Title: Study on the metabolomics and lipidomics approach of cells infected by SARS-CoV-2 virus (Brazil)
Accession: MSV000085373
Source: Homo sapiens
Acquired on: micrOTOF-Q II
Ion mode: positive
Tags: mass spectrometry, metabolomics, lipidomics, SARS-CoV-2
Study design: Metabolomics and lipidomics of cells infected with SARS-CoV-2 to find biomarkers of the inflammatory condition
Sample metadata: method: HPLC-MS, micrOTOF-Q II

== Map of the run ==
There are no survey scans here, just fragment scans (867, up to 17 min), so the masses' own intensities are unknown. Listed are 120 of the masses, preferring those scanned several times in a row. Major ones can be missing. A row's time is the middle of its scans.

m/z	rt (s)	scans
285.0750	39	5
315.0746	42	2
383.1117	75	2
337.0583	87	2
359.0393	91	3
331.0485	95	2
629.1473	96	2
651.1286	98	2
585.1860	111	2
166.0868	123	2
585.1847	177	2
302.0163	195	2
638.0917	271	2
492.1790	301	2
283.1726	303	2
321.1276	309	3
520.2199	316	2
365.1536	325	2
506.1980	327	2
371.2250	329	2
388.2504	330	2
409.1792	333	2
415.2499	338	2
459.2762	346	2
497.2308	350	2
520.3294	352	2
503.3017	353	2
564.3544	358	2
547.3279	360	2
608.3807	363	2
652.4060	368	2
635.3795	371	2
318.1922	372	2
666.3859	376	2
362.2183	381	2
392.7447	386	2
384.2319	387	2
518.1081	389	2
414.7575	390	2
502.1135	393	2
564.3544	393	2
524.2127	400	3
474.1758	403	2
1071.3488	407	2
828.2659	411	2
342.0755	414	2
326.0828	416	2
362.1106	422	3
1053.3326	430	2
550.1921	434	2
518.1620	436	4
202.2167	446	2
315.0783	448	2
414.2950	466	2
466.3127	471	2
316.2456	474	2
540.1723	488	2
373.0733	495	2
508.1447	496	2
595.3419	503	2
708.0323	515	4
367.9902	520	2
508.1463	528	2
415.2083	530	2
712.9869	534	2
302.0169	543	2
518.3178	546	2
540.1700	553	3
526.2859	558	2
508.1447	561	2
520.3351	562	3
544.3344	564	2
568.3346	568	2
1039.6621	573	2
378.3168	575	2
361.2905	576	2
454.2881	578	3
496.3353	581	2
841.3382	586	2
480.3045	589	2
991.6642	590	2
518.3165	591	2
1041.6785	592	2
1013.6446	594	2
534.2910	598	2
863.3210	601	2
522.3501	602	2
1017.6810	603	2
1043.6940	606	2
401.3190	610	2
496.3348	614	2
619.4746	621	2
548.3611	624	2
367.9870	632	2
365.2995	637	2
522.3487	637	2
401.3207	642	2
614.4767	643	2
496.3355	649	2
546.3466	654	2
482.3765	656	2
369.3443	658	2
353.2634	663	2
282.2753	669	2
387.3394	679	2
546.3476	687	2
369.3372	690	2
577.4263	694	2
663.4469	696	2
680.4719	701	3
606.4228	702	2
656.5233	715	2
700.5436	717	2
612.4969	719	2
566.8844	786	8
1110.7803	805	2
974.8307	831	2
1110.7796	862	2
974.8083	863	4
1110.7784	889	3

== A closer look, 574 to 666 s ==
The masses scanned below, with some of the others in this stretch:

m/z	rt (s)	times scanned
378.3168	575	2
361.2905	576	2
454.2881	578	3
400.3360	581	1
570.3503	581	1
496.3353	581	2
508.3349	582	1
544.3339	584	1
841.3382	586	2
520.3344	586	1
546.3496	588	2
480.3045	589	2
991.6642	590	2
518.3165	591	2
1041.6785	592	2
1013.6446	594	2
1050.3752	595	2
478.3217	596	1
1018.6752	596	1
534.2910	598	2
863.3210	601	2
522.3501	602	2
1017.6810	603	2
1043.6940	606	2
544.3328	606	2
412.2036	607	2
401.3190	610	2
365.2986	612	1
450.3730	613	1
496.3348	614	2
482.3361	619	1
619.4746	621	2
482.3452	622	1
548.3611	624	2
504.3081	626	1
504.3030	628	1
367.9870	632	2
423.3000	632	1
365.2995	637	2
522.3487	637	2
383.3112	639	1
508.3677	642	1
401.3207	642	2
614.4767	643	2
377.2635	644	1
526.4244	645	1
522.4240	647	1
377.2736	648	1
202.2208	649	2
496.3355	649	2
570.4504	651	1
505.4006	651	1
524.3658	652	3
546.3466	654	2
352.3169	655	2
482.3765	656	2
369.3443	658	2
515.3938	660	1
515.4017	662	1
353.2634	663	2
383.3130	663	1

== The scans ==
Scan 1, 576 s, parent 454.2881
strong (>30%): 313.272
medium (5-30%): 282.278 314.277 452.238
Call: lysophosphatidylethanolamine; LPE 16:0; C21H44NO7P; [M+H]+.
Annotated peaks:
313.272: C19H37O3+ (C2H8NO4P lost)
282.278: C18H36NO+ (C3H9O6P lost)

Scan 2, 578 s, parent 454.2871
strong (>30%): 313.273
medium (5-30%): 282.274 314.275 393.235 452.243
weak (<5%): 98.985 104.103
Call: Level 3: LPE 16:0 | C21H44NO7P | [M+H]+. The spectrum gives chain length, not branching or attachment site.
Annotated peaks:
313.273: C19H37O3+ (C2H8NO4P lost)

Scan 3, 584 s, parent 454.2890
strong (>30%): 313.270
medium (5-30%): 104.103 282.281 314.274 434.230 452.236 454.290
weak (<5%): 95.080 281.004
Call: LPE 16:0, C21H44NO7P, [M+H]+; lysophosphatidylethanolamine by its class-specific fragments.
Annotated peaks:
454.290: C21H45NO7P+ (precursor)
313.270: C19H37O3+ (C2H8NO4P lost)

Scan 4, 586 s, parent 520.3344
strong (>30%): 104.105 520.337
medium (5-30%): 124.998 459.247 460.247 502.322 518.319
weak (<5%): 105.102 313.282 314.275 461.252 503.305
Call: Composition C26H51NO7P+; not identified further.

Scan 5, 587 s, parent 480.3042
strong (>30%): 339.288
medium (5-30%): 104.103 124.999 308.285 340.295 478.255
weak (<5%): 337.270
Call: lysophosphatidylethanolamine; LPE 18:1; C23H46NO7P; [M+H]+.
Annotated peaks:
339.288: C21H39O3+ (C2H8NO4P lost)
337.270: C21H37O3+

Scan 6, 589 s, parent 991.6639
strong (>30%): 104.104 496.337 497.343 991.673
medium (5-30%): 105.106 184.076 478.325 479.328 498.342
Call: Composition C48H101N2O14P2+; not identified further. Confidence 0.98. Likely class: Glycerophospholipids.
Annotated peaks:
991.673: C48H101N2O14P2+ (precursor)
184.076: C12H10NO+

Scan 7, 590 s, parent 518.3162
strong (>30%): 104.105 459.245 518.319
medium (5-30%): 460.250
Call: Likely the lipid LPC 16:0 (C24H50NO7P, [M+Na]+). A better scan would help confirm this. Confidence 0.71.
Annotated peaks:
518.319: C24H50NNaO7P+ (precursor)
459.245: C21H41NaO7P+ (C3H9N lost)

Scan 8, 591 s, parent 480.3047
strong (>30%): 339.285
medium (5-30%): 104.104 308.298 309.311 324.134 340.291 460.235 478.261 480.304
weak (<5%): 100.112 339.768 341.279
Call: Level 3: LPE 18:1 | C23H46NO7P | [M+H]+.
Annotated peaks:
480.304: C23H47NO7P+ (precursor)
100.112: C6H14N+

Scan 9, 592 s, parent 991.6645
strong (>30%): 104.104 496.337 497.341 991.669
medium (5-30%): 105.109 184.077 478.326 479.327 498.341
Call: Comes out with scan 7, and the two masses fit one molecule, C24H50NO7P, as [M+Na]+ there and [2M+H]+ here. The ion is then C48H101N2O14P2+.

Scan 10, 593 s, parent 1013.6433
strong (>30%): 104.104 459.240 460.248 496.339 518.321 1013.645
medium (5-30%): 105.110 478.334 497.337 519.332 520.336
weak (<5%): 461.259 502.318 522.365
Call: Elutes with scan 7, and the two masses fit one molecule, C24H50NO7P, as [M+Na]+ there and [2M+Na]+ here. That would make the ion C48H100N2NaO14P2+.

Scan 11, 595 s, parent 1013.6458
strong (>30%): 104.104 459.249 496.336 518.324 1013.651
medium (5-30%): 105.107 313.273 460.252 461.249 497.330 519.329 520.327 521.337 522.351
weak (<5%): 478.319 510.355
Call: Appears at about the same time as scan 7, and together they fit one molecule, C24H50NO7P, as [M+Na]+ there and [2M+Na]+ here. The ion is then C48H100N2NaO14P2+.

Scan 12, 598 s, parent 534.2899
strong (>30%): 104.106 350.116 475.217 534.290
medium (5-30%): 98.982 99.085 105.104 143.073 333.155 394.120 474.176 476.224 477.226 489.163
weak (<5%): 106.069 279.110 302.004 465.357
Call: Precursor loses C3H9N to 475.217. By mass alone: 104.106 C5H14NO+. Often a marker: 104.106 (choline); isomers are possible. Formula: undetermined. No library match.

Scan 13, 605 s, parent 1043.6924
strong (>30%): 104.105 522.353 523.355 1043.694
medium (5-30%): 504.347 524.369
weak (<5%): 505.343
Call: Composition C52H105N2O14P2+; not identified further. Much of the strong signal is not assigned to this ion.

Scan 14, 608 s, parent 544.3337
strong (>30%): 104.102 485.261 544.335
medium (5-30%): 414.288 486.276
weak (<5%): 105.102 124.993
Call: Likely the lipid LPC 18:1 (C26H52NO7P, [M+Na]+). Confidence 0.90.
Annotated peaks:
544.335: C26H52NNaO7P+ (precursor)
485.261: C23H43NaO7P+ (C3H9N lost)

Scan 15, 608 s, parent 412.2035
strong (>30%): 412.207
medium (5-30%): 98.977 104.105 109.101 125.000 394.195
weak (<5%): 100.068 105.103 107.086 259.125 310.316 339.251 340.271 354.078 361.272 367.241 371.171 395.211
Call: Precursor loses H2O to 394.195. By mass alone: 109.101 C8H13+, 107.086 C8H11+, 105.103 C4H13N2O+, 104.105 C5H14NO+. Often a marker: 104.105 (choline); isomers are possible. Formula: undetermined. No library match.

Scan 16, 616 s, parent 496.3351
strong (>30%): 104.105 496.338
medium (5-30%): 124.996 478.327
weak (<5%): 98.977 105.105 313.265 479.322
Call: Composition C24H51NO7P+; not identified further.

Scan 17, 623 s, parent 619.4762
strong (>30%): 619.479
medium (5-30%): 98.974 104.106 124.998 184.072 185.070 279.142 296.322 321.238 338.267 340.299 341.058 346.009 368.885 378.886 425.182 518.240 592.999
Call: Likely the lipid SM 28:1;O2 (C33H67N2O6P, [M+H]+).

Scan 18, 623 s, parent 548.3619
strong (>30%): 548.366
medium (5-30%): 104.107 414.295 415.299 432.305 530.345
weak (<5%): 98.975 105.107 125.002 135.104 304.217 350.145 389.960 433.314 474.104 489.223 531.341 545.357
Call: By mass alone: 104.107 C5H14NO+. Often a marker: 104.107 (choline); isomers are possible. Formula: undetermined. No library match.

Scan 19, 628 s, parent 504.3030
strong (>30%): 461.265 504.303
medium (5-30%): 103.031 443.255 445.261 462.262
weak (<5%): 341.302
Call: Likely the lipid LPE 18:0 (C23H48NO7P, [M+Na]+). Confidence 0.75.
Annotated peaks:
504.303: C23H48NNaO7P+ (precursor)
461.265: C21H43NaO7P+ (C2H5N lost)
341.302: C21H41O3+ (C2H7NNaO4P lost)

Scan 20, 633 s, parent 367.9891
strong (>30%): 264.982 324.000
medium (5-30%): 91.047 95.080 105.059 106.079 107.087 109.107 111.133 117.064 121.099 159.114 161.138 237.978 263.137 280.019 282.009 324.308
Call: Precursor loses CO2 to 324.000. By mass alone: 161.138 C6H17N4O+, 117.064 C4H9N2O2+. Formula: undetermined. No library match.

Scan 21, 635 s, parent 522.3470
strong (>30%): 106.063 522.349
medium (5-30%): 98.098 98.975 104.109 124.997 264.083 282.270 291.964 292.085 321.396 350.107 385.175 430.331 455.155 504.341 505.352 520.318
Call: Best ion formula, uncertain: C26H53NO7P+. A better scan would help confirm this.

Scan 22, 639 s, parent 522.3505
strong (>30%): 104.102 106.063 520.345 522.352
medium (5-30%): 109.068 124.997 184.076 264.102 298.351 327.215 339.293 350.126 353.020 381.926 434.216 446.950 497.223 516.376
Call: Best ion formula, uncertain: C26H53NO7P+.

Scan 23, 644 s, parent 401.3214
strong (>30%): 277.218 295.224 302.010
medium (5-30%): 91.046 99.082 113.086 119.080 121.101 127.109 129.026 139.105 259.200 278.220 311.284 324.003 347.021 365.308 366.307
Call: By mass alone: 121.101 C9H13+, 119.080 C4H11N2O2+. Formula: undetermined. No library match.

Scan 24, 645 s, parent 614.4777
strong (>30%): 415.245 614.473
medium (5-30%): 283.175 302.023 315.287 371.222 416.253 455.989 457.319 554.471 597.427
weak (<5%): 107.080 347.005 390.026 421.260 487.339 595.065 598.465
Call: Candidate ion formulas, none certain: C38H64NO5+ 0.08. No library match.

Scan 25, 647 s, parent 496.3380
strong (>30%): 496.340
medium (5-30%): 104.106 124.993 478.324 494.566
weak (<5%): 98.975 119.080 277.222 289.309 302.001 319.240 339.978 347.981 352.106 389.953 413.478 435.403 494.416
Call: Best ion formula, uncertain: C24H51NO7P+.

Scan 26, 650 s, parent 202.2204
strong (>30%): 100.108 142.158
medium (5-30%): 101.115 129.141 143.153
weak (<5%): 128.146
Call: Formula: undetermined. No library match.

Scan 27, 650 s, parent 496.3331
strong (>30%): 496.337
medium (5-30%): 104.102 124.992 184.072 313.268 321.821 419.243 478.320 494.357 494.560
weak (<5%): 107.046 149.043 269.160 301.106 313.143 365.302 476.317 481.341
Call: Best ion formula, uncertain: C24H51NO7P+.

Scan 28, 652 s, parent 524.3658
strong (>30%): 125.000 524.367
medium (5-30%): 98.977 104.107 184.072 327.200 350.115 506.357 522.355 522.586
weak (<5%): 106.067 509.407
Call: Composition C26H55NO7P+; not identified further. Confidence 1.00. Likely class: Glycerophospholipids.
Annotated peaks:
524.367: C26H55NO7P+ (precursor)
506.357: C26H53NO6P+ (H2O lost)
184.072: C5H15NO4P+
125.000: C2H6O4P+
104.107: C5H14NO+

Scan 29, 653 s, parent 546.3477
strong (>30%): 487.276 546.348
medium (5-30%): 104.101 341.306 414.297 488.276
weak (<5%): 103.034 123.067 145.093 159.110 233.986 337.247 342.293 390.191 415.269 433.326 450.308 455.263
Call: Likely the lipid LPC 18:0 (C26H54NO7P, [M+Na]+). Confidence 0.79.
Annotated peaks:
546.348: C26H54NNaO7P+ (precursor)
488.276: C22H44NNaO7P+ (C4H10 lost)
487.276: C23H45NaO7P+ (C3H9N lost)
337.247: C17H38O4P+

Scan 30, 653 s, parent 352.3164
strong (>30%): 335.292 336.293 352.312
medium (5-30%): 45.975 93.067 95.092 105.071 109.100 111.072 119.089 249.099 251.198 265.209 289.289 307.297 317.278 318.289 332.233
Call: Best ion formula, uncertain: C22H42NO2+. A better scan would help confirm this. Confidence 0.60.
Annotated peaks:
335.292: C22H39O2+ (NH3 lost)
318.289: C22H38O+•
307.297: C21H39O+ (CH3NO lost)
289.289: C21H37+ (CH5NO2 lost)
251.198: C16H27O2+ (C6H15N lost)
109.100: C8H13+

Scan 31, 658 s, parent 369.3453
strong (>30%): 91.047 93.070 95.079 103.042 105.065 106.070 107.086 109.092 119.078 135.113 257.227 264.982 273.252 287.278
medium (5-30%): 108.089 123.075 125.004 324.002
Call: By mass alone: 107.086 C8H11+, 93.070 C7H9+. Formula: undetermined. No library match.

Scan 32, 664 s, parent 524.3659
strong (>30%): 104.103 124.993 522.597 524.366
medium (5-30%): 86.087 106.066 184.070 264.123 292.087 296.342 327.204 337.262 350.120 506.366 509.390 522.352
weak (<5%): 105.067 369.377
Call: Best ion formula, uncertain: C26H55NO7P+.

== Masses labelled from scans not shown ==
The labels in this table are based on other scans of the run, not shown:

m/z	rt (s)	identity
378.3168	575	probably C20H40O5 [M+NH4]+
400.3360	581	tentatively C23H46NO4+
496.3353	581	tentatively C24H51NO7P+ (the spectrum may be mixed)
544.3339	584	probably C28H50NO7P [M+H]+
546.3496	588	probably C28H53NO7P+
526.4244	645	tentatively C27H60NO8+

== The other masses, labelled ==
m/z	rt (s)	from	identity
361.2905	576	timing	probably [M+H]+ of the molecule that gives 378.3168 (C20H40O5)
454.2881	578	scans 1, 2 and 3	LPE 16:0, C21H44NO7P [M+H]+
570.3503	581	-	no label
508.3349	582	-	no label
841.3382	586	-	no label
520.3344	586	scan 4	probably C26H51NO7P+
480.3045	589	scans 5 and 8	LPE 18:1, C23H46NO7P [M+H]+
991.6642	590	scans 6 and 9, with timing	probably [2M+H]+ of the molecule that gives 518.3165 (likely LPC 16:0)
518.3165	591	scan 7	likely LPC 16:0, C24H50NO7P [M+Na]+
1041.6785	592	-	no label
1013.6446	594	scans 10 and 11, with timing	probably [2M+Na]+ of the molecule that gives 518.3165 (likely LPC 16:0)
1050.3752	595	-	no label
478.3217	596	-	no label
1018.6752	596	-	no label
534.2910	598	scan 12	no label
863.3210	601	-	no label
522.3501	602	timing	probably [M+H]+ of the molecule that gives 544.3328 (likely LPC 18:1)
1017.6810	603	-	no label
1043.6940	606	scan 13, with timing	probably [2M+H]+ of the molecule that gives 544.3328 (likely LPC 18:1)
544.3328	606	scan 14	likely LPC 18:1, C26H52NO7P [M+Na]+
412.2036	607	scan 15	no label
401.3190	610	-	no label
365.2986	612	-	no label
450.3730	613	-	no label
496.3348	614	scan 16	probably C24H51NO7P+
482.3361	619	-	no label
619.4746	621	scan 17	likely SM 28:1;O2, C33H67N2O6P [M+H]+
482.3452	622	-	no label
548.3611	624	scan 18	no label
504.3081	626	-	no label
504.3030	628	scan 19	likely LPE 18:0, C23H48NO7P [M+Na]+
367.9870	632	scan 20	no label
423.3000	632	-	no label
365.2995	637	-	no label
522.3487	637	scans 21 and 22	tentatively C26H53NO7P+
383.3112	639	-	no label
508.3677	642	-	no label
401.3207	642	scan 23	no label
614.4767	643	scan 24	no label
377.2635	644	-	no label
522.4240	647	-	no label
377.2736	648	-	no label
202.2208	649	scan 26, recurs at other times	no label (perhaps background, or a peak's tail)
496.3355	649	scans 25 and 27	tentatively C24H51NO7P+
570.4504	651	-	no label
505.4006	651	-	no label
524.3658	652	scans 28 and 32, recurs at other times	C26H55NO7P+ (perhaps background, or a peak's tail)
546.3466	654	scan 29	likely LPC 18:0, C26H54NO7P [M+Na]+
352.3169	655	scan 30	tentatively C22H42NO2+
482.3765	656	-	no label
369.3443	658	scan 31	no label
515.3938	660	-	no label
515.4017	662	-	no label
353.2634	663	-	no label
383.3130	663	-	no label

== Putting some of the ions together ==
- At 575 s, 2 masses probably come from one molecule, C20H40O5: 378.3168 [M+NH4]+ and 361.2905 [M+H]+.
- At 591 s, 3 masses probably come from one molecule, likely LPC 16:0 (C24H50NO7P): 518.3165 [M+Na]+, 991.6642 [2M+H]+ and 1013.6446 [2M+Na]+.
- At 606 s, 3 masses probably come from one molecule, likely LPC 18:1 (C26H52NO7P): 544.3328 [M+Na]+, 522.3501 [M+H]+ and 1043.6940 [2M+H]+.